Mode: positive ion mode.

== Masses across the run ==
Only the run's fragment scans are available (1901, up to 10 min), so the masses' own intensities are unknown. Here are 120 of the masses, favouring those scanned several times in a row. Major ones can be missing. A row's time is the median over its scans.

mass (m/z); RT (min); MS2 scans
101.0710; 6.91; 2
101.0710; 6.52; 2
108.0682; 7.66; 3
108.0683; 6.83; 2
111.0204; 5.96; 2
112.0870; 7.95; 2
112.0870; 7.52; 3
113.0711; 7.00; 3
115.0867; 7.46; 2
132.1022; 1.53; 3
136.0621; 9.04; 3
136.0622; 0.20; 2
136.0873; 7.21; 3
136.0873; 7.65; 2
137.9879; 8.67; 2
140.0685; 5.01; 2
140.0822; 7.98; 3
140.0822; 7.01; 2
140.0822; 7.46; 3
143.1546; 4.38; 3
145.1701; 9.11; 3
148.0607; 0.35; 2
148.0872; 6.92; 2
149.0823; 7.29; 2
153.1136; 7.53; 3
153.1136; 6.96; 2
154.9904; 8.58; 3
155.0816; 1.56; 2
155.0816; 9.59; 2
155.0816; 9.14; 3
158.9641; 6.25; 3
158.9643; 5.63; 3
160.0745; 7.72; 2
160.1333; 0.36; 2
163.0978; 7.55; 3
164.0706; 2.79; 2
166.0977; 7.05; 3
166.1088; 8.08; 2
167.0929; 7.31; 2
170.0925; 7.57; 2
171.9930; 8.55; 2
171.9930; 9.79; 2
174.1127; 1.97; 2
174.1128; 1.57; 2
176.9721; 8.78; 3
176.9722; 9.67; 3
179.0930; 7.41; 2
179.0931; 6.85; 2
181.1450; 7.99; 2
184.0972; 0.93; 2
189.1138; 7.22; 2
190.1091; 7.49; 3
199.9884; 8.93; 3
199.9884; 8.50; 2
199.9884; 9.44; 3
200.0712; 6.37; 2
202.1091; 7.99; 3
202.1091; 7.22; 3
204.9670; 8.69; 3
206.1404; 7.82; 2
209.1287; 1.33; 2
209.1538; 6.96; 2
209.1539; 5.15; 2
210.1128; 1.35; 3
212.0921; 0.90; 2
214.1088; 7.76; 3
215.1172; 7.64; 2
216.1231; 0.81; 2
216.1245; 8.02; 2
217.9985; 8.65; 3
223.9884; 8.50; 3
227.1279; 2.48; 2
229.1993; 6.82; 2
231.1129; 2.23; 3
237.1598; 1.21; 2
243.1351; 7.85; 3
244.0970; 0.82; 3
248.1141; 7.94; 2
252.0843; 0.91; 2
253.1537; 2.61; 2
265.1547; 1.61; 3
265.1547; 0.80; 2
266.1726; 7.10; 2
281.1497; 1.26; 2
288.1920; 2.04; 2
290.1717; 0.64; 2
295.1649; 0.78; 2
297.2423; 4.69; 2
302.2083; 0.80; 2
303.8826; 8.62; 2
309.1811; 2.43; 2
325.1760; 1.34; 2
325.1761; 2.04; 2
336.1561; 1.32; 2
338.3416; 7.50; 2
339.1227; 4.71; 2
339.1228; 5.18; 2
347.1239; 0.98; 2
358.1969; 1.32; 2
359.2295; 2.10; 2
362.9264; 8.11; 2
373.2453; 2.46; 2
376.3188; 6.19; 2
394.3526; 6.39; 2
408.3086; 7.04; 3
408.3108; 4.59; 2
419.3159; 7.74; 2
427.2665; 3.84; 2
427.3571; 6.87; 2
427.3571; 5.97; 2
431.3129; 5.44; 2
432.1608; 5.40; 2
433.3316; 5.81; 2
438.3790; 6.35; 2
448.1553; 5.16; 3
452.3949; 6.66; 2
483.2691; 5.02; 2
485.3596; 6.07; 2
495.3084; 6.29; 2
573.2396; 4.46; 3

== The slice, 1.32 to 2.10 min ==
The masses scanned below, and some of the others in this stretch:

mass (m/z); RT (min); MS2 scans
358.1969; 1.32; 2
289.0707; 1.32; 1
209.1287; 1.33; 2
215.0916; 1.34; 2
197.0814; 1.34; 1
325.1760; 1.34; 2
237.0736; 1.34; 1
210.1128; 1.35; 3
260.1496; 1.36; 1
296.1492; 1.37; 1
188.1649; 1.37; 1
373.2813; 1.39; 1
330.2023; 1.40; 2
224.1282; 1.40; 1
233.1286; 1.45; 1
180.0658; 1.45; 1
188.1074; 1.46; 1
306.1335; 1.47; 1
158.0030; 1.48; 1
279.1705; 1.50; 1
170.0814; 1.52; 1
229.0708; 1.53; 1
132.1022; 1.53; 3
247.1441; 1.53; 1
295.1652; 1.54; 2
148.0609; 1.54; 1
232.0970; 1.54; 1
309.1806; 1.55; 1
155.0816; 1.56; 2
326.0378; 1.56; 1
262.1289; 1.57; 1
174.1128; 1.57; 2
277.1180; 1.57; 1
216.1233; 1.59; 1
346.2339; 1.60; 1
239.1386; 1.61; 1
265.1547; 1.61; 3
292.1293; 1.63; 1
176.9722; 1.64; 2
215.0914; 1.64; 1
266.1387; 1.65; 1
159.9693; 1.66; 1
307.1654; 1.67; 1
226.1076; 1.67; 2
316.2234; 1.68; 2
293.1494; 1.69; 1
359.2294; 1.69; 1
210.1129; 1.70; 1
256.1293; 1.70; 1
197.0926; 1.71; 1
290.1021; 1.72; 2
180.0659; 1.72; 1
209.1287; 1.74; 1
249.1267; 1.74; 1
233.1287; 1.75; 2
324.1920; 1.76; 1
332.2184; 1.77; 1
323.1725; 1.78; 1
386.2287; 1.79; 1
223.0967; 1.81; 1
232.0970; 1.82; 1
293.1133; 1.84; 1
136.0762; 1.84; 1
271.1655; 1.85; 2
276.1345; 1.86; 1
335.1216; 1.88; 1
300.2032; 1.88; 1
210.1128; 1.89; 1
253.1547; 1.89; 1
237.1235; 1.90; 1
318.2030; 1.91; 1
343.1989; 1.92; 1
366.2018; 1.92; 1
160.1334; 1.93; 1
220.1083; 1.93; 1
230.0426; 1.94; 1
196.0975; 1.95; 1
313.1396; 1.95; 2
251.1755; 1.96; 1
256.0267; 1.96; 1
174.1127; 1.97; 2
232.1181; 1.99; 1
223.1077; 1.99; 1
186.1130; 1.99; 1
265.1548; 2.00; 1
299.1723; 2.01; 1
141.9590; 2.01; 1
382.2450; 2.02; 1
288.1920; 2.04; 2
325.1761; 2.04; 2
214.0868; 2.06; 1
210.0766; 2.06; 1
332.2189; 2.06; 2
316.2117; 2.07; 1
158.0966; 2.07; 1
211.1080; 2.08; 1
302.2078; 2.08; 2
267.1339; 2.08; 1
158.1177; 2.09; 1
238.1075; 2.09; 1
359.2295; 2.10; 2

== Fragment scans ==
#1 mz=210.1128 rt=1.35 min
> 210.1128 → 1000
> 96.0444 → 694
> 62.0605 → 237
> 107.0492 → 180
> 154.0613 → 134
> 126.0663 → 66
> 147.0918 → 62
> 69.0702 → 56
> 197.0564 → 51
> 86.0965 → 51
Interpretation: Ion formula probably C11H16NO3+. Estimated probability 0.70.
Peak assignments:
- 62.0605 = C2H8NO+
- 69.0702 = C5H9+
- 86.0965 = C5H12N+
- 96.0444 = C5H6NO+
- 107.0492 = C7H7O+
- 210.1128 = C11H16NO3+ precursor

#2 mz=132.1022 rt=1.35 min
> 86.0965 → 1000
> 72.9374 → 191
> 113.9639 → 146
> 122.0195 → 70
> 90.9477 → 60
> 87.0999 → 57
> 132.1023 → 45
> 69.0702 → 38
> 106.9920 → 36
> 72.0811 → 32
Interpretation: Ion C6H14NO2+, likely [M+H]+ of C6H13NO2; structure open. Estimated probability 0.99. Class: Carboxylic acids and derivatives.
Ranked candidates for C6H13NO2 [M+H]+:
- Leucine, CC(C)CC(N)C(=O)O, p=0.15
- Isoleucine, CCC(C)C(N)C(=O)O, p=0.12
- Norleucine, CCCCC(N)C(=O)O, p=0.05
- none of these, p=0.68
Peak assignments:
- 86.0965 = C5H12N+ (loss of CH2O2)
- 132.1023 = C6H14NO2+ precursor

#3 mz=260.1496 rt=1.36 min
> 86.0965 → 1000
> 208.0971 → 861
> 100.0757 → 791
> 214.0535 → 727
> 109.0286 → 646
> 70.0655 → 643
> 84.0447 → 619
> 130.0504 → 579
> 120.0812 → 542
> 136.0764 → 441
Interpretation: Ion formula probably C12H22NO5+. Estimated probability 0.80. Class: Carboxylic acids and derivatives.
Peak assignments:
- 70.0655 = C4H8N+
- 84.0447 = C4H6NO+
- 86.0965 = C5H12N+
- 100.0757 = C5H10NO+
- 109.0286 = C6H5O2+
- 120.0812 = C8H10N+
- 130.0504 = C5H8NO3+
- 136.0764 = C8H10NO+
- 208.0971 = C11H14NO3+

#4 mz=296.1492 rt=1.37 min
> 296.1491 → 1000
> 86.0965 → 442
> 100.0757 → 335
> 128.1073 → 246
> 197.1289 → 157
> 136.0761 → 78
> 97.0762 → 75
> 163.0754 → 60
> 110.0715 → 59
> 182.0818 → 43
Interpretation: Ion C15H22NO5+, likely [M+H]+ of C15H21NO5; structure open. Estimated probability 0.92.
Peak assignments:
- 86.0965 = C5H12N+
- 100.0757 = C5H10NO+
- 128.1073 = C7H14NO+
- 136.0761 = C8H10NO+
- 163.0754 = C10H11O2+
- 182.0818 = C9H12NO3+
- 296.1491 = C15H22NO5+ precursor

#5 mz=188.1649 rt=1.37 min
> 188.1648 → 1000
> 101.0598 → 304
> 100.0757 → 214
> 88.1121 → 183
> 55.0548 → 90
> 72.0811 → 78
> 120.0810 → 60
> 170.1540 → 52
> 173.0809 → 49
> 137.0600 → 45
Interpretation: Ion C10H22NO2+, likely [M+H]+ of C10H21NO2; structure open. Estimated probability 0.96.
Ranked candidates for C10H21NO2 [M+H]+:
- 5-(3-methylbutylamino)pentanoic acid, CC(C)CCNCCCCC(=O)O, p=0.06
- 5-(pentylamino)pentanoic acid, CCCCCNCCCCC(=O)O, p=0.04
- none of these, p=0.90
Peak assignments:
- 55.0548 = C4H7+
- 72.0811 = C4H10N+
- 88.1121 = C5H14N+
- 100.0757 = C5H10NO+ (loss of C5H12O)
- 101.0598 = C5H9O2+ (loss of C5H13N)
- 170.1540 = C10H20NO+ (loss of H2O)
- 188.1648 = C10H22NO2+ precursor

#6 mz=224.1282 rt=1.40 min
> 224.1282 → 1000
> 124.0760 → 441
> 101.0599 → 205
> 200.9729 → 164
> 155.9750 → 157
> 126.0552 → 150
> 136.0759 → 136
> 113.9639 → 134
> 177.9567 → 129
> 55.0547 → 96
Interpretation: Ion formula C12H18NO3+; adduct and structure open. Estimated probability 0.99.
Peak assignments:
- 55.0547 = C4H7+
- 101.0599 = C5H9O2+
- 124.0760 = C7H10NO+
- 126.0552 = C6H8NO2+ (loss of C6H10O)
- 136.0759 = C8H10NO+ (loss of C4H8O2)
- 224.1282 = C12H18NO3+ precursor

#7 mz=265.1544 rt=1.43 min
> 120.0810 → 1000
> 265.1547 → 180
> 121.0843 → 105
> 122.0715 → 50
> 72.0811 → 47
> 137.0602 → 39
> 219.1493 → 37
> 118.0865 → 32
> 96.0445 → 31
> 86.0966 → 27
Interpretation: C14H20N2O3, seen as [M+H]+. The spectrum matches Phenylalanylvaline, CC(C)C(NC(=O)C(N)Cc1ccccc1)C(=O)O (MSI level 2). Belongs to Carboxylic acids and derivatives.
Peak assignments:
- 72.0811 = C4H10N+ valine immonium
- 86.0966 = C5H12N+
- 118.0865 = C5H12NO2+
- 120.0810 = C8H10N+ phenylalanine immonium
- 219.1493 = C13H19N2O+ (loss of CH2O2)
- 265.1547 = C14H21N2O3+ precursor

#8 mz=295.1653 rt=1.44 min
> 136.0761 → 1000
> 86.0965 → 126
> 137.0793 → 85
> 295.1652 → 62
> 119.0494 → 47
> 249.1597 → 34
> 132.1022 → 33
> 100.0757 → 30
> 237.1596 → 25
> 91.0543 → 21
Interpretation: Putatively H-Tyr-Leu-OH (C15H22N2O4, [M+H]+): CC(C)CC(NC(=O)C(N)Cc1ccc(O)cc1)C(=O)O The isomer H-Tyr-Ile-OH (CCC(C)C(NC(=O)C(N)Cc1ccc(O)cc1)C(=O)O) fits about as well.
Peak assignments:
- 86.0965 = C5H12N+
- 91.0543 = C7H7+
- 119.0494 = C8H7O+
- 132.1022 = C6H14NO2+
- 136.0761 = C8H10NO+
- 249.1597 = C14H21N2O2+ (loss of CH2O2)
- 295.1652 = C15H23N2O4+ precursor

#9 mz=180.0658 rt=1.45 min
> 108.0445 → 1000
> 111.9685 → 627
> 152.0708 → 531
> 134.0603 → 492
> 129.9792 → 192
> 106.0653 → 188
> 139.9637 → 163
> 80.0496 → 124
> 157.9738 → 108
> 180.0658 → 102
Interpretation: Ion formula C9H10NO3+; adduct and structure open. Estimated probability 0.98.
Ranked candidates:
- 2-[2-formyl-5-(hydroxymethyl)pyrrol-1-yl]propanoic acid, CC(C(=O)O)n1c(C=O)ccc1CO as [M+H-H2O]+ (in silico), p=0.09
- CC1C(=O)OCc2ccc(C=O)n21 as [M+H]+, p=0.08
- none of these, p=0.83
Peak assignments:
- 80.0496 = C5H6N+
- 106.0653 = C7H8N+ (loss of C2H2O3)
- 108.0445 = C6H6NO+ (loss of C3H4O2)
- 134.0603 = C8H8NO+ (loss of CH2O2)
- 152.0708 = C8H10NO2+ (loss of CO)
- 180.0658 = C9H10NO3+ precursor

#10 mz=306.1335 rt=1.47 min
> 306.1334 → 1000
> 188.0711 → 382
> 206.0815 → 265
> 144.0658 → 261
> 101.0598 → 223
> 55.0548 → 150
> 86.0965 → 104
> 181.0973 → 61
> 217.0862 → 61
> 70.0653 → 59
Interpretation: Ion formula probably C16H20NO5+. Estimated probability 0.74.
Peak assignments:
- 55.0548 = C4H7+
- 70.0653 = C4H8N+
- 86.0965 = C5H12N+
- 101.0598 = C5H9O2+
- 144.0658 = C6H10NO3+
- 188.0711 = C11H10NO2+
- 206.0815 = C11H12NO3+
- 217.0862 = C13H13O3+ (loss of C3H7NO2)
- 306.1334 = C16H20NO5+ precursor

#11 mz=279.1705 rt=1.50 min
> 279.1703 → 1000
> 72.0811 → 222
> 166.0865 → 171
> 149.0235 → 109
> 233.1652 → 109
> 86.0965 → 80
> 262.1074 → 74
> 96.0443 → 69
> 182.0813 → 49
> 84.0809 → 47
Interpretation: Ion C15H23N2O3+, likely [M+H]+ of C15H22N2O3; structure open. Estimated probability 0.77.
Peak assignments:
- 72.0811 = C4H10N+
- 84.0809 = C5H10N+
- 86.0965 = C5H12N+
- 96.0443 = C5H6NO+
- 149.0235 = C8H5O3+
- 166.0865 = C9H12NO2+
- 182.0813 = C9H12NO3+ (loss of C6H11N)
- 233.1652 = C14H21N2O+ (loss of CH2O2)
- 279.1703 = C15H23N2O3+ precursor

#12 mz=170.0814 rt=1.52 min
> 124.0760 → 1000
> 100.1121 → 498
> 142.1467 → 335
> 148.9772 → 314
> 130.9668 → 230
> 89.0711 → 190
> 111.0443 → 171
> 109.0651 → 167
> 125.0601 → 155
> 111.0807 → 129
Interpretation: Ion formula C8H12NO3+; adduct and structure open. Estimated probability 0.99.
Peak assignments:
- 109.0651 = C7H9O+ (loss of CH3NO2)
- 111.0443 = C6H7O2+ (loss of C2H5NO)
- 111.0807 = C7H11O+ (loss of CHNO2)
- 124.0760 = C7H10NO+ (loss of CH2O2)
- 125.0601 = C7H9O2+ (loss of CH3NO)

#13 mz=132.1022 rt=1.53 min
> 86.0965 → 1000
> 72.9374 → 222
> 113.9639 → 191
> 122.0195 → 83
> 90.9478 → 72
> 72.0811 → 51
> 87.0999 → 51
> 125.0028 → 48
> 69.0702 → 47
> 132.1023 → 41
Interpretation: Ion formula C6H14NO2+; adduct and structure open. Estimated probability 1.00. Class: Carboxylic acids and derivatives. Possibly formed in the source.
Peak assignments:
- 69.0702 = C5H9+ (loss of CH5NO2)
- 72.0811 = C4H10N+ (loss of C2H4O2)
- 86.0965 = C5H12N+ (loss of CH2O2)
- 132.1023 = C6H14NO2+ precursor

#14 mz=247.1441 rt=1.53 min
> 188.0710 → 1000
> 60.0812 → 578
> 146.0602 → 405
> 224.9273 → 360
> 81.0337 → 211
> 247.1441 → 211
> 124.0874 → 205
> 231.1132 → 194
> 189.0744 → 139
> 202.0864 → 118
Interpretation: Level 3: C14H18N2O2 | [M+H]+ | Hypaphorine or isomer | c12ccccc1[nH]cc2CC(C(=O)[O-])[N+](C)(C)C.
Peak assignments:
- 60.0812 = C3H10N+
- 146.0602 = C9H8NO+
- 188.0710 = C11H10NO2+ (loss of C3H9N)
- 247.1441 = C14H19N2O2+ precursor

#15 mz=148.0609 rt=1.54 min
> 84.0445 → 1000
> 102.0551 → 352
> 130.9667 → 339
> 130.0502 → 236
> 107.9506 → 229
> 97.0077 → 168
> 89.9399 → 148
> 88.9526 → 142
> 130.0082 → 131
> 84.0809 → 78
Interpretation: glutamic acid, NC(CCC(=O)O)C(=O)O; C5H9NO4, [M+H]+. No standard was run. Estimated probability 0.92.
Ranked candidates for C5H9NO4 [M+H]+:
- glutamic acid, NC(CCC(=O)O)C(=O)O, p=0.92
- none of these, p=0.08
Peak assignments:
- 84.0445 = C4H6NO+ (loss of CH2O2 + H2O)
- 102.0551 = C4H8NO2+ (loss of CH2O2)
- 130.0502 = C5H8NO3+ (loss of H2O)

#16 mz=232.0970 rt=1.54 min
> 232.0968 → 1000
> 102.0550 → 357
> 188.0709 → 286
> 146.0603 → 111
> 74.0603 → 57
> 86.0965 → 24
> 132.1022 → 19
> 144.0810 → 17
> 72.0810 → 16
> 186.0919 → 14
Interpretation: Ion formula C13H14NO3+; adduct and structure open. Estimated probability 0.93.
Peak assignments:
- 74.0603 = C3H8NO+
- 102.0550 = C4H8NO2+
- 144.0810 = C10H10N+ (loss of C3H4O3)
- 146.0603 = C9H8NO+ (loss of C4H6O2)
- 186.0919 = C12H12NO+ (loss of CH2O2)
- 188.0709 = C11H10NO2+ (loss of C2H4O)
- 232.0968 = C13H14NO3+ precursor

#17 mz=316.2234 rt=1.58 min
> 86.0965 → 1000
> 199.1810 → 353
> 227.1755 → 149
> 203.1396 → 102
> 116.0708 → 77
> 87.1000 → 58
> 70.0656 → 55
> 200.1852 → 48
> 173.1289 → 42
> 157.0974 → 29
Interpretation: Ion C15H30N3O4+, likely [M+H]+ of C15H29N3O4; structure open. Estimated probability 0.97.
Ranked candidates for C15H29N3O4 [M+H]+:
- Ile-Ile-Ala, CCC(C)C(N)C(=O)NC(C(=O)NC(C)C(=O)O)C(C)CC, p=0.09
- Leu-Leu-Ala, CC(C)CC(N)C(=O)NC(CC(C)C)C(=O)NC(C)C(=O)O, p=0.06
- Ile-Leu-Ala, CCC(C)C(N)C(=O)NC(CC(C)C)C(=O)NC(C)C(=O)O, p=0.06
- Leu-Ile-Ala, CCC(C)C(NC(=O)C(N)CC(C)C)C(=O)NC(C)C(=O)O, p=0.05
- none of these, p=0.74
Peak assignments:
- 70.0656 = C4H8N+
- 86.0965 = C5H12N+
- 116.0708 = C5H10NO2+
- 173.1289 = C8H17N2O2+
- 199.1810 = C11H23N2O+
- 203.1396 = C9H19N2O3+
- 227.1755 = C12H23N2O2+ (loss of C3H7NO2)

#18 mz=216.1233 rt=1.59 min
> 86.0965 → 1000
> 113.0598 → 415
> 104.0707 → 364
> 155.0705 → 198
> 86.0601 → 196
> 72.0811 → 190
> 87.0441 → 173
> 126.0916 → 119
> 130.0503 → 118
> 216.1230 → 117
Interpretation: Ion C10H18NO4+, likely [M+H]+ of C10H17NO4; structure open. Estimated probability 0.95.
Peak assignments:
- 72.0811 = C4H10N+
- 86.0601 = C4H8NO+
- 86.0965 = C5H12N+
- 87.0441 = C4H7O2+
- 104.0707 = C4H10NO2+
- 113.0598 = C6H9O2+
- 126.0916 = C7H12NO+ (loss of C3H6O3)
- 130.0503 = C5H8NO3+ (loss of C5H10O)
- 155.0705 = C8H11O3+ (loss of C2H7NO)
- 216.1230 = C10H18NO4+ precursor

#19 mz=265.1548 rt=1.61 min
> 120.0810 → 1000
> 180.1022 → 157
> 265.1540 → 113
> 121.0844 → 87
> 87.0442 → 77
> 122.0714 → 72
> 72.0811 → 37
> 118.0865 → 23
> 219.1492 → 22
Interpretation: [M+H]+, C14H20N2O3, CC(C)C(NC(=O)C(N)Cc1ccccc1)C(=O)O, Phenylalanylvaline [level 2].
Peak assignments:
- 72.0811 = C4H10N+ valine immonium
- 118.0865 = C5H12NO2+
- 120.0810 = C8H10N+ phenylalanine immonium
- 219.1492 = C13H19N2O+ (loss of CH2O2)
- 265.1540 = C14H21N2O3+ precursor

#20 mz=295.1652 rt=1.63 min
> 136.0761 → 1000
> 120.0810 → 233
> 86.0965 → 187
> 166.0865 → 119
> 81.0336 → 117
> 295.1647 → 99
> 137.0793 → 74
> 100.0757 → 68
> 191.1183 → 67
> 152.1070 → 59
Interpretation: Formula C15H22N2O4, ion [M+H]+. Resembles H-Tyr-Leu-OH (CC(C)CC(NC(=O)C(N)Cc1ccc(O)cc1)C(=O)O) but not peak for peak; possibly an isomer.
Peak assignments:
- 86.0965 = C5H12N+
- 120.0810 = C8H10N+
- 136.0761 = C8H10NO+
- 166.0865 = C9H12NO2+
- 295.1647 = C15H23N2O4+ precursor

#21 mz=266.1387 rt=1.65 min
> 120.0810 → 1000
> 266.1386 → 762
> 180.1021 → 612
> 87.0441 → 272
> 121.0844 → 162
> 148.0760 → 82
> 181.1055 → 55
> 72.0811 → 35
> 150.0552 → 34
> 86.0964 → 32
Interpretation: Ion formula C14H20NO4+; adduct and structure open. Estimated probability 1.00.
Peak assignments:
- 87.0441 = C4H7O2+
- 120.0810 = C8H10N+
- 148.0760 = C9H10NO+
- 180.1021 = C10H14NO2+ (loss of C4H6O2)
- 266.1386 = C14H20NO4+ precursor

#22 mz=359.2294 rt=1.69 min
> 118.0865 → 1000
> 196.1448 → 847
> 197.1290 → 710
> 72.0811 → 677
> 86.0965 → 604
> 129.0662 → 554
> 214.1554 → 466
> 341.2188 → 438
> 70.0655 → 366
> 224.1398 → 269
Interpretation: Ion C16H31N4O5+, likely [M+H]+ of C16H30N4O5; structure open. Estimated probability 0.97.
Ranked candidates for C16H30N4O5 [M+H]+:
- Gln-Leu-Val, CC(C)CC(NC(=O)C(N)CCC(N)=O)C(=O)NC(C(=O)O)C(C)C, p=0.12
- Gln-Ile-Val, CCC(C)C(NC(=O)C(N)CCC(N)=O)C(=O)NC(C(=O)O)C(C)C, p=0.08
- none of these, p=0.80
Peak assignments:
- 70.0655 = C4H8N+
- 72.0811 = C4H10N+
- 86.0965 = C5H12N+
- 118.0865 = C5H12NO2+
- 129.0662 = C5H9N2O2+
- 196.1448 = C10H18N3O+
- 197.1290 = C10H17N2O2+
- 214.1554 = C10H20N3O2+
- 224.1398 = C11H18N3O2+
- 341.2188 = C16H29N4O4+ (loss of H2O)

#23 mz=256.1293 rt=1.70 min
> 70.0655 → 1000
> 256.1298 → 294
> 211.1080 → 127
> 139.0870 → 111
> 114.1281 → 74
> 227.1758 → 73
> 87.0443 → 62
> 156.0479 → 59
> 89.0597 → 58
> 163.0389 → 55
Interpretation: Ion formula C11H18N3O4+; adduct and structure open. Estimated probability 0.90.
Peak assignments:
- 70.0655 = C4H8N+
- 87.0443 = C4H7O2+
- 89.0597 = C4H9O2+
- 114.1281 = C7H16N+
- 139.0870 = C7H11N2O+
- 163.0389 = C9H7O3+
- 211.1080 = C10H15N2O3+ (loss of CH3NO)
- 256.1298 = C11H18N3O4+ precursor

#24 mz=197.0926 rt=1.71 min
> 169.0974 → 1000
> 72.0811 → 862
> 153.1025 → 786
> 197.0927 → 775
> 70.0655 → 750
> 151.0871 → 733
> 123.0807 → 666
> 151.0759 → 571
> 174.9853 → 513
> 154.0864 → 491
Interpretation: Ion formula probably C9H13N2O3+. Estimated probability 0.76.
Peak assignments:
- 70.0655 = C4H8N+
- 72.0811 = C4H10N+
- 123.0807 = C8H11O+ (loss of CH2N2O2)
- 151.0871 = C8H11N2O+ (loss of CH2O2)
- 153.1025 = C8H13N2O+ (loss of CO2)
- 154.0864 = C8H12NO2+ (loss of HNCO)
- 169.0974 = C8H13N2O2+ (loss of CO)
- 197.0927 = C9H13N2O3+ precursor

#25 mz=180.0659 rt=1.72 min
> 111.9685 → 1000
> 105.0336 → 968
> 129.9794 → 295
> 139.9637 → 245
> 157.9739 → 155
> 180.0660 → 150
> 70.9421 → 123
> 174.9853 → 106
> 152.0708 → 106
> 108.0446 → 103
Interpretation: [M+H]+ of C9H9NO3, probably Hippuric acid, O=C(O)CNC(=O)c1ccccc1. Some main peaks are unassigned, so the spectrum may be mixed.

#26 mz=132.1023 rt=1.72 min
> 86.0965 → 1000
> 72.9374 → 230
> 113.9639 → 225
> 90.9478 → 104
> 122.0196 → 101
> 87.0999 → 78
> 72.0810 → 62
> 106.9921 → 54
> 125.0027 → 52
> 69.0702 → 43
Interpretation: Ion C6H14NO2+, likely [M+H]+ of C6H13NO2; structure open. Estimated probability 0.99. Class: Carboxylic acids and derivatives.
Ranked candidates for C6H13NO2 [M+H]+:
- Leucine, CC(C)CC(N)C(=O)O, p=0.29
- Isoleucine, CCC(C)C(N)C(=O)O, p=0.12
- Norleucine, CCCCC(N)C(=O)O, p=0.05
- none of these, p=0.54
Peak assignments:
- 69.0702 = C5H9+ (loss of CH5NO2)
- 72.0810 = C4H10N+ (loss of C2H4O2)
- 86.0965 = C5H12N+ (loss of CH2O2)

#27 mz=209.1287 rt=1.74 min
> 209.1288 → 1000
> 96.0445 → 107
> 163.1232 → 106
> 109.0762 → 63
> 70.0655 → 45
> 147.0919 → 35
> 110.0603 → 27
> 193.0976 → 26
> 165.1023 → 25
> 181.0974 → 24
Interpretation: Ion formula C11H17N2O2+; adduct and structure open. Estimated probability 1.00.
Peak assignments:
- 70.0655 = C4H8N+
- 96.0445 = C5H6NO+
- 109.0762 = C6H9N2+
- 110.0603 = C6H8NO+ (loss of C5H9NO)
- 147.0919 = C9H11N2+ (loss of C2H6O2)
- 163.1232 = C10H15N2+ (loss of CH2O2)
- 165.1023 = C9H13N2O+ (loss of C2H4O)
- 181.0974 = C9H13N2O2+ (loss of C2H4)
- 193.0976 = C10H13N2O2+ (loss of CH4)
- 209.1288 = C11H17N2O2+ precursor

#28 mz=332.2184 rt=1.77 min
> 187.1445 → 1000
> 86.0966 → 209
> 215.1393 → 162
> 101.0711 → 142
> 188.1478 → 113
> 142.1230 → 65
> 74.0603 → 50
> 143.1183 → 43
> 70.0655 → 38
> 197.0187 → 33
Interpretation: Ion C15H30N3O5+, likely [M+H]+ of C15H29N3O5; structure open. Estimated probability 1.00. Class: Carboxylic acids and derivatives.
Ranked candidates for C15H29N3O5 [M+H]+:
- Thr-Leu-Val, CC(C)CC(NC(=O)C(N)C(C)O)C(=O)NC(C(=O)O)C(C)C, p=0.16
- Thr-Ile-Val, CCC(C)C(NC(=O)C(N)C(C)O)C(=O)NC(C(=O)O)C(C)C, p=0.11
- none of these, p=0.73
Peak assignments:
- 74.0603 = C3H8NO+
- 86.0966 = C5H12N+
- 101.0711 = C4H9N2O+
- 142.1230 = C8H16NO+
- 143.1183 = C7H15N2O+
- 187.1445 = C9H19N2O2+
- 215.1393 = C10H19N2O3+

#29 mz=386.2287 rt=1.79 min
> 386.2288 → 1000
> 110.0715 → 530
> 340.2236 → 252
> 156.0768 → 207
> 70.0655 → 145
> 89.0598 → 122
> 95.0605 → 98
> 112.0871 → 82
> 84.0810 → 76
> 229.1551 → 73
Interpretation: Ion formula probably C18H32N3O6+. Estimated probability 0.89. Class: Carboxylic acids and derivatives.
Peak assignments:
- 70.0655 = C4H8N+
- 84.0810 = C5H10N+
- 89.0598 = C4H9O2+
- 95.0605 = C5H7N2+
- 110.0715 = C5H8N3+
- 112.0871 = C5H10N3+
- 156.0768 = C6H10N3O2+
- 229.1551 = C11H21N2O3+
- 340.2236 = C17H30N3O4+ (loss of CH2O2)
- 386.2288 = C18H32N3O6+ precursor

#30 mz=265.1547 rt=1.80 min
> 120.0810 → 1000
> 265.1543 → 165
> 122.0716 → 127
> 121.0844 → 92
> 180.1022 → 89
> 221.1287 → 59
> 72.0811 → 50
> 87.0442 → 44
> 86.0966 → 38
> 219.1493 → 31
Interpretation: [M+H]+ of C14H20N2O3. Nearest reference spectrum Phenylalanylvaline, CC(C)C(NC(=O)C(N)Cc1ccccc1)C(=O)O; the fit is partial, so an isomer is as likely.
Peak assignments:
- 72.0811 = C4H10N+
- 86.0966 = C5H12N+
- 120.0810 = C8H10N+
- 219.1493 = C13H19N2O+ (loss of CH2O2)
- 265.1543 = C14H21N2O3+ precursor

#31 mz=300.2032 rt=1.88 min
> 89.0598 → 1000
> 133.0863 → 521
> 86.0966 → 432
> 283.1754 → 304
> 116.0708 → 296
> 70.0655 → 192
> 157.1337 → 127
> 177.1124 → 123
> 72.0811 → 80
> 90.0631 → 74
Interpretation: Ion formula C12H30NO7+; adduct and structure open. Estimated probability 1.00.
Peak assignments:
- 89.0598 = C4H9O2+
- 133.0863 = C6H13O3+
- 283.1754 = C12H27O7+ (loss of NH3)

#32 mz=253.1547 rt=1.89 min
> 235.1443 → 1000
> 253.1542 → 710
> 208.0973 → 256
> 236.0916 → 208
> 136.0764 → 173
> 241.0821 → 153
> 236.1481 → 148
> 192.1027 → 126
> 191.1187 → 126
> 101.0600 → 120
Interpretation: Ion formula probably C13H21N2O3+. Estimated probability 0.80.
Peak assignments:
- 101.0600 = C5H9O2+
- 136.0764 = C8H10NO+
- 191.1187 = C11H15N2O+ (loss of C2H6O2)
- 192.1027 = C11H14NO2+ (loss of C2H7NO)
- 208.0973 = C11H14NO3+ (loss of C2H7N)
- 235.1443 = C13H19N2O2+ (loss of H2O)
- 253.1542 = C13H21N2O3+ precursor

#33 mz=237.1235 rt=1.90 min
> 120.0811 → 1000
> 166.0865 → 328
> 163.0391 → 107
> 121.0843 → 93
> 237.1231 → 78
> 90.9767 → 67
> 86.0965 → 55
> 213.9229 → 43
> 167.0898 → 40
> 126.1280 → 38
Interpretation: Ion C12H17N2O3+, likely [M+H]+ of C12H16N2O3; structure open. Estimated probability 0.93. Class: Carboxylic acids and derivatives.
Ranked candidates for C12H16N2O3 [M+H]+:
- Ala-phe, CC(N)C(=O)NC(Cc1ccccc1)C(=O)O, p=0.14
- none of these, p=0.86
Peak assignments:
- 86.0965 = C5H12N+
- 120.0811 = C8H10N+
- 163.0391 = C9H7O3+ (loss of C3H10N2)
- 166.0865 = C9H12NO2+ (loss of C3H5NO)
- 237.1231 = C12H17N2O3+ precursor

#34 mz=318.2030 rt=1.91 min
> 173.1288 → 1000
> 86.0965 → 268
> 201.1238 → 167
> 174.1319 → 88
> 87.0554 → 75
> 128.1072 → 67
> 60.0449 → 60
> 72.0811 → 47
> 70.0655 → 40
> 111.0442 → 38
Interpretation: Ion C14H28N3O5+, likely [M+H]+ of C14H27N3O5; structure open. Estimated probability 0.98. Class: Carboxylic acids and derivatives.
Ranked candidates for C14H27N3O5 [M+H]+:
- Ser-Ile-Val, CCC(C)C(NC(=O)C(N)CO)C(=O)NC(C(=O)O)C(C)C, p=0.35
- Ser-Leu-Val, CC(C)CC(NC(=O)C(N)CO)C(=O)NC(C(=O)O)C(C)C, p=0.11
- none of these, p=0.54
Peak assignments:
- 60.0449 = C2H6NO+
- 72.0811 = C4H10N+
- 86.0965 = C5H12N+
- 87.0554 = C3H7N2O+
- 128.1072 = C7H14NO+
- 173.1288 = C8H17N2O2+
- 201.1238 = C9H17N2O3+

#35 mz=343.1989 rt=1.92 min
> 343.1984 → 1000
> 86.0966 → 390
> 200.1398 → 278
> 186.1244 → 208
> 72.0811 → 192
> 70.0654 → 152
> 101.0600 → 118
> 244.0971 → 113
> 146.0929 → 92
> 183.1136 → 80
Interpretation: Small ions: 146.0929 C5H12N3O2+, 101.0600 C5H9O2+, 86.0966 C5H12N+, 72.0811 C4H10N+, 70.0654 C4H8N+.

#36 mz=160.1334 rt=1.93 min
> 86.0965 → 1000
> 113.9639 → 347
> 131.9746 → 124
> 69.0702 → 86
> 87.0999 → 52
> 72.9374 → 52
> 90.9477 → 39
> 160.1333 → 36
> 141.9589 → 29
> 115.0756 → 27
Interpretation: Ion formula C8H18NO2+; adduct and structure open. Estimated probability 0.97.
Peak assignments:
- 69.0702 = C5H9+ (loss of C3H9NO2)
- 86.0965 = C5H12N+ (loss of C3H6O2)
- 160.1333 = C8H18NO2+ precursor

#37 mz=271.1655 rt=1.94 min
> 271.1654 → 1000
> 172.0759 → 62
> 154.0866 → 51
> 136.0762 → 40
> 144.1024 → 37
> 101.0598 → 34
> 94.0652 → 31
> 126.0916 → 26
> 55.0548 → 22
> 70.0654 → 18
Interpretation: Ion formula probably C13H23N2O4+. Estimated probability 0.80.
Peak assignments:
- 55.0548 = C4H7+
- 70.0654 = C4H8N+
- 94.0652 = C6H8N+
- 101.0598 = C5H9O2+
- 126.0916 = C7H12NO+
- 136.0762 = C8H10NO+
- 144.1024 = C7H14NO2+
- 154.0866 = C8H12NO2+
- 172.0759 = C11H10NO+
- 271.1654 = C13H23N2O4+ precursor

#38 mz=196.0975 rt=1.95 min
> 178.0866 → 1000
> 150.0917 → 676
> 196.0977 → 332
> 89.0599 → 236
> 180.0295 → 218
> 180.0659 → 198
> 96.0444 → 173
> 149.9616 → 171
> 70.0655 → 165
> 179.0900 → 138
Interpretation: Ion formula C10H14NO3+; adduct and structure open. Estimated probability 0.93.
Peak assignments:
- 70.0655 = C4H8N+
- 89.0599 = C4H9O2+
- 96.0444 = C5H6NO+
- 150.0917 = C9H12NO+ (loss of CH2O2)
- 178.0866 = C10H12NO2+ (loss of H2O)
- 180.0659 = C9H10NO3+ (loss of CH4)
- 196.0977 = C10H14NO3+ precursor

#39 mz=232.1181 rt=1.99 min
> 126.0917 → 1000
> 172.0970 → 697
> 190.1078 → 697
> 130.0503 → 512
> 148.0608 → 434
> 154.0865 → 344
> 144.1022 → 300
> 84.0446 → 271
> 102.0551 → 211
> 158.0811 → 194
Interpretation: Ion C10H18NO5+, likely [M+H]+ of C10H17NO5; structure open. Estimated probability 0.97. Class: Carboxylic acids and derivatives.
Peak assignments:
- 84.0446 = C4H6NO+
- 102.0551 = C4H8NO2+
- 126.0917 = C7H12NO+
- 130.0503 = C5H8NO3+
- 144.1022 = C7H14NO2+ (loss of C3H4O3)
- 148.0608 = C5H10NO4+ (loss of C5H8O)
- 154.0865 = C8H12NO2+ (loss of C2H6O3)
- 158.0811 = C7H12NO3+ (loss of C3H6O2)
- 172.0970 = C8H14NO3+ (loss of C2H4O2)
- 190.1078 = C8H16NO4+ (loss of C2H2O)

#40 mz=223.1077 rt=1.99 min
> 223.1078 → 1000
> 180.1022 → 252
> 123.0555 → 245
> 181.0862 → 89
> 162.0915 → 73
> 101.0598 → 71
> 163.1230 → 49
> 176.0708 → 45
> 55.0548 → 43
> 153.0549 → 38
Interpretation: Ion formula C11H15N2O3+; adduct and structure open. Estimated probability 0.95.
Peak assignments:
- 55.0548 = C4H7+
- 101.0598 = C5H9O2+
- 123.0555 = C6H7N2O+
- 153.0549 = C8H9O3+ (loss of C3H6N2)
- 162.0915 = C10H12NO+ (loss of CH3NO2)
- 176.0708 = C10H10NO2+ (loss of CH5NO)
- 180.1022 = C10H14NO2+ (loss of HNCO)
- 181.0862 = C10H13O3+ (loss of CH2N2)
- 223.1078 = C11H15N2O3+ precursor

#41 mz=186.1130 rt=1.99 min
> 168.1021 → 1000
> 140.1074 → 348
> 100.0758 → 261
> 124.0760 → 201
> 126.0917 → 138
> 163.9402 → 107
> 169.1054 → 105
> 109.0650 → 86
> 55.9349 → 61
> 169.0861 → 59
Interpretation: Ion C9H16NO3+, likely [M+H]+ of C9H15NO3; structure open. Estimated probability 0.77.
Peak assignments:
- 100.0758 = C5H10NO+ (loss of C4H6O2)
- 109.0650 = C7H9O+ (loss of C2H7NO2)
- 124.0760 = C7H10NO+ (loss of C2H6O2)
- 126.0917 = C7H12NO+ (loss of C2H4O2)
- 140.1074 = C8H14NO+ (loss of CH2O2)
- 168.1021 = C9H14NO2+ (loss of H2O)
- 169.0861 = C9H13O3+ (loss of NH3)

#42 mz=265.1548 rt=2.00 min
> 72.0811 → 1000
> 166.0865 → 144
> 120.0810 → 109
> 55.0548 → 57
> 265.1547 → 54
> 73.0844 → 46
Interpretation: [M+H]+ of Valylphenylalanine (C14H20N2O3); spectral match. CC(C)C(N)C(=O)NC(Cc1ccccc1)C(=O)O No standard was run, so an isomer is possible. Compound class: Organic acids and derivatives > Carboxylic acids and derivatives.
Peak assignments:
- 55.0548 = C4H7+
- 72.0811 = C4H10N+ valine immonium
- 120.0810 = C8H10N+ phenylalanine immonium
- 166.0865 = C9H12NO2+ (loss of C5H9NO)
- 265.1547 = C14H21N2O3+ precursor

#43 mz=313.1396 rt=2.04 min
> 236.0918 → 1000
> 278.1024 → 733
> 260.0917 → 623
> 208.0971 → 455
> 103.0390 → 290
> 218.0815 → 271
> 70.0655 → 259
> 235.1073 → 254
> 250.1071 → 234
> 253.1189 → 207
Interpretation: Ion formula C14H21N2O6+; adduct and structure open. Estimated probability 0.93.
Peak assignments:
- 70.0655 = C4H8N+
- 103.0390 = C4H7O3+
- 208.0971 = C11H14NO3+
- 218.0815 = C12H12NO3+
- 235.1073 = C12H15N2O3+ (loss of C2H6O3)
- 236.0918 = C12H14NO4+ (loss of C2H7NO2)
- 250.1071 = C13H16NO4+ (loss of CH5NO2)
- 253.1189 = C12H17N2O4+ (loss of C2H4O2)
- 260.0917 = C14H14NO4+ (loss of 2 H2O + NH3)
- 278.1024 = C14H16NO5+ (loss of H2O + NH3)

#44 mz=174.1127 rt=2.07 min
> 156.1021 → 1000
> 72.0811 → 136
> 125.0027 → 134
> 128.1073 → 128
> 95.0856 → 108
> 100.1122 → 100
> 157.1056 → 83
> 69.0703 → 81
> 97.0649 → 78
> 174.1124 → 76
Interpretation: Ion C8H16NO3+, likely [M+H]+ of C8H15NO3; structure open. Estimated probability 0.78.
Peak assignments:
- 69.0703 = C5H9+
- 72.0811 = C4H10N+
- 95.0856 = C7H11+ (loss of CH5NO3)
- 97.0649 = C6H9O+ (loss of C2H7NO2)
- 100.1122 = C6H14N+ (loss of C2H2O3)
- 128.1073 = C7H14NO+ (loss of CH2O2)
- 156.1021 = C8H14NO2+ (loss of H2O)
- 174.1124 = C8H16NO3+ precursor

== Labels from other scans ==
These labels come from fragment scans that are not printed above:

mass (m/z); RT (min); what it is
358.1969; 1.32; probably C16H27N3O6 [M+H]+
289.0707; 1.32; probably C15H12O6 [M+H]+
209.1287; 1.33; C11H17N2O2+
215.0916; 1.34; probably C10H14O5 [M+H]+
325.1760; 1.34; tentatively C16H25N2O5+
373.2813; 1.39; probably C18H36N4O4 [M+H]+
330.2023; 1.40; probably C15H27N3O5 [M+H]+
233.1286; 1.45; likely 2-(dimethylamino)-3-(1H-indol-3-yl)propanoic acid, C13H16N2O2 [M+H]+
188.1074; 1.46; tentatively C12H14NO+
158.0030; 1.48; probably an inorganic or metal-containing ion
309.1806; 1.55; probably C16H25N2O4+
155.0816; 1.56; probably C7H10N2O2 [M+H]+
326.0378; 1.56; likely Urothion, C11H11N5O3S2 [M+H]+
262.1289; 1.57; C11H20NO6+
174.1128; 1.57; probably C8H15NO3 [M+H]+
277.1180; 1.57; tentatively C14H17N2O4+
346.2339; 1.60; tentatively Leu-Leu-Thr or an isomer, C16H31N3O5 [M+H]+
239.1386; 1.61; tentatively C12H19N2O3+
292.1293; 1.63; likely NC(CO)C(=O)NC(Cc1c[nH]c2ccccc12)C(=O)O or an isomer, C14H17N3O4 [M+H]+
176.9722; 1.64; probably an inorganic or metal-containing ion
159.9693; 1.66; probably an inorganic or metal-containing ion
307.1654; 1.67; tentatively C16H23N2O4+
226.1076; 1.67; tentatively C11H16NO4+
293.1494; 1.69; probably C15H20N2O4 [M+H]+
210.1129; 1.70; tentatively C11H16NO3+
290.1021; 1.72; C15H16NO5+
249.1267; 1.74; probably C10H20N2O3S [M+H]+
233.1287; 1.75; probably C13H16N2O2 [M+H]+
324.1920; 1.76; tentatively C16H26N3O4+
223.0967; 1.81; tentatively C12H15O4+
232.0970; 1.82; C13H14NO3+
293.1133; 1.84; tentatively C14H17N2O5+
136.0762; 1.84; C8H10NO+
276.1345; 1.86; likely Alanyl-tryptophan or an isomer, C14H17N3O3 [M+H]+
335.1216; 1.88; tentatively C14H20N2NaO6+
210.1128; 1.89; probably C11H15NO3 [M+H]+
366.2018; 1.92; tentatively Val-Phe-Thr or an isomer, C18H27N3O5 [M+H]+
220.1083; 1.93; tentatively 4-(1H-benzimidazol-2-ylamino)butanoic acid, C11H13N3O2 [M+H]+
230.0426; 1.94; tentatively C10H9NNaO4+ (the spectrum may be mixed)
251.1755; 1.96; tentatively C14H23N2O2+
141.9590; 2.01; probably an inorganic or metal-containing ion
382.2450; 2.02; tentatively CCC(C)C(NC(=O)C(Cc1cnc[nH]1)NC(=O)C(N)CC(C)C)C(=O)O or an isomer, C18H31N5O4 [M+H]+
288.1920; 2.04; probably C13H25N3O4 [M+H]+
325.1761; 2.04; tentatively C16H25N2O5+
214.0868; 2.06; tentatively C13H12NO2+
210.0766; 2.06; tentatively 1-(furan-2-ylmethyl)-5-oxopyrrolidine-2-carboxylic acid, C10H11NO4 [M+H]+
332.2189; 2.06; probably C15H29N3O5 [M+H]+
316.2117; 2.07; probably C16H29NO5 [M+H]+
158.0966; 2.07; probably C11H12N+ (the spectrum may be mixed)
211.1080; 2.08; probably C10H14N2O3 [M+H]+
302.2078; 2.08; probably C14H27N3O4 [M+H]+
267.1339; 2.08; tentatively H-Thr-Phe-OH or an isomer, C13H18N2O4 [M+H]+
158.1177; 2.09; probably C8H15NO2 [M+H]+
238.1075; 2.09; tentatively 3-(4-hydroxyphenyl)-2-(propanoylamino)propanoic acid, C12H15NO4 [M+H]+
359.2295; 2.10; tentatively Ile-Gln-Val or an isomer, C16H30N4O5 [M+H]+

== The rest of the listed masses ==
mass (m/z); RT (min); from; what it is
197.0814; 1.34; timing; probably [M+H-H2O]+ of the molecule that gives 215.0916 (C10H14O5)
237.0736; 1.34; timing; probably [M+Na]+ of the molecule that gives 215.0916 (C10H14O5)
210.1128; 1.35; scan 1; tentatively C11H16NO3+
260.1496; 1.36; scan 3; tentatively C12H22NO5+
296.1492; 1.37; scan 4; probably C15H21NO5 [M+H]+
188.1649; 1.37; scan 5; probably C10H21NO2 [M+H]+
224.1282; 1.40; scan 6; C12H18NO3+
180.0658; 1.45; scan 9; C9H10NO3+
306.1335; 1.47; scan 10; tentatively C16H20NO5+
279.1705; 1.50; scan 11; probably C15H22N2O3 [M+H]+
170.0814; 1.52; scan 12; C8H12NO3+
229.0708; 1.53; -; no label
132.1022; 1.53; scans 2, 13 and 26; probably C6H13NO2 [M+H]+
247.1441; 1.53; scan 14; tentatively Hypaphorine or an isomer, C14H18N2O2 [M+H]+
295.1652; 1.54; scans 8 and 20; putatively H-Tyr-Leu-OH or an isomer, C15H22N2O4 [M+H]+
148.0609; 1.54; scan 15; glutamic acid, C5H9NO4 [M+H]+
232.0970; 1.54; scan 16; C13H14NO3+
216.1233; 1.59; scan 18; probably C10H17NO4 [M+H]+
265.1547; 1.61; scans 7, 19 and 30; putatively Phenylalanylvaline, C14H20N2O3 [M+H]+
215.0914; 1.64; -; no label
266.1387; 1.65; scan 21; C14H20NO4+
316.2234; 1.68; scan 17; probably C15H29N3O4 [M+H]+
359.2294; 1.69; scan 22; probably C16H30N4O5 [M+H]+
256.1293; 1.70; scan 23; C11H18N3O4+
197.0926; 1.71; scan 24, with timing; probably [M+NH4]+ of the molecule that gives 180.0659 (likely Hippuric acid)
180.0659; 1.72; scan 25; likely Hippuric acid, C9H9NO3 [M+H]+ (the spectrum may be mixed)
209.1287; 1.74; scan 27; C11H17N2O2+
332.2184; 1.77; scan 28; probably C15H29N3O5 [M+H]+
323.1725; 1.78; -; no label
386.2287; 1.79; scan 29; tentatively C18H32N3O6+
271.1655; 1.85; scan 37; tentatively C13H23N2O4+
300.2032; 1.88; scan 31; C12H30NO7+
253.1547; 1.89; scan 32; tentatively C13H21N2O3+
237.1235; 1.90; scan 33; probably C12H16N2O3 [M+H]+
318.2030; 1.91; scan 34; probably C14H27N3O5 [M+H]+
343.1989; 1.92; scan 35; no label
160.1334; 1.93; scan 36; C8H18NO2+
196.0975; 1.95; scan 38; C10H14NO3+
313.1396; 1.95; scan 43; C14H21N2O6+
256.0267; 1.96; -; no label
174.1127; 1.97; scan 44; probably C8H15NO3 [M+H]+
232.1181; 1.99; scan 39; probably C10H17NO5 [M+H]+
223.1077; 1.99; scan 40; C11H15N2O3+
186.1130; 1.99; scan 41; probably C9H15NO3 [M+H]+
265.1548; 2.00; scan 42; putatively Valylphenylalanine, C14H20N2O3 [M+H]+
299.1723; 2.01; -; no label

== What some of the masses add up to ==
- At 1.34 min, 3 masses probably come from one molecule, C10H14O5: 215.0916 [M+H]+, 237.0736 [M+Na]+ and 197.0814 [M+H-H2O]+.
- At 1.72 min, 2 masses probably come from one molecule, likely Hippuric acid (C9H9NO3): 180.0659 [M+H]+ and 197.0926 [M+NH4]+.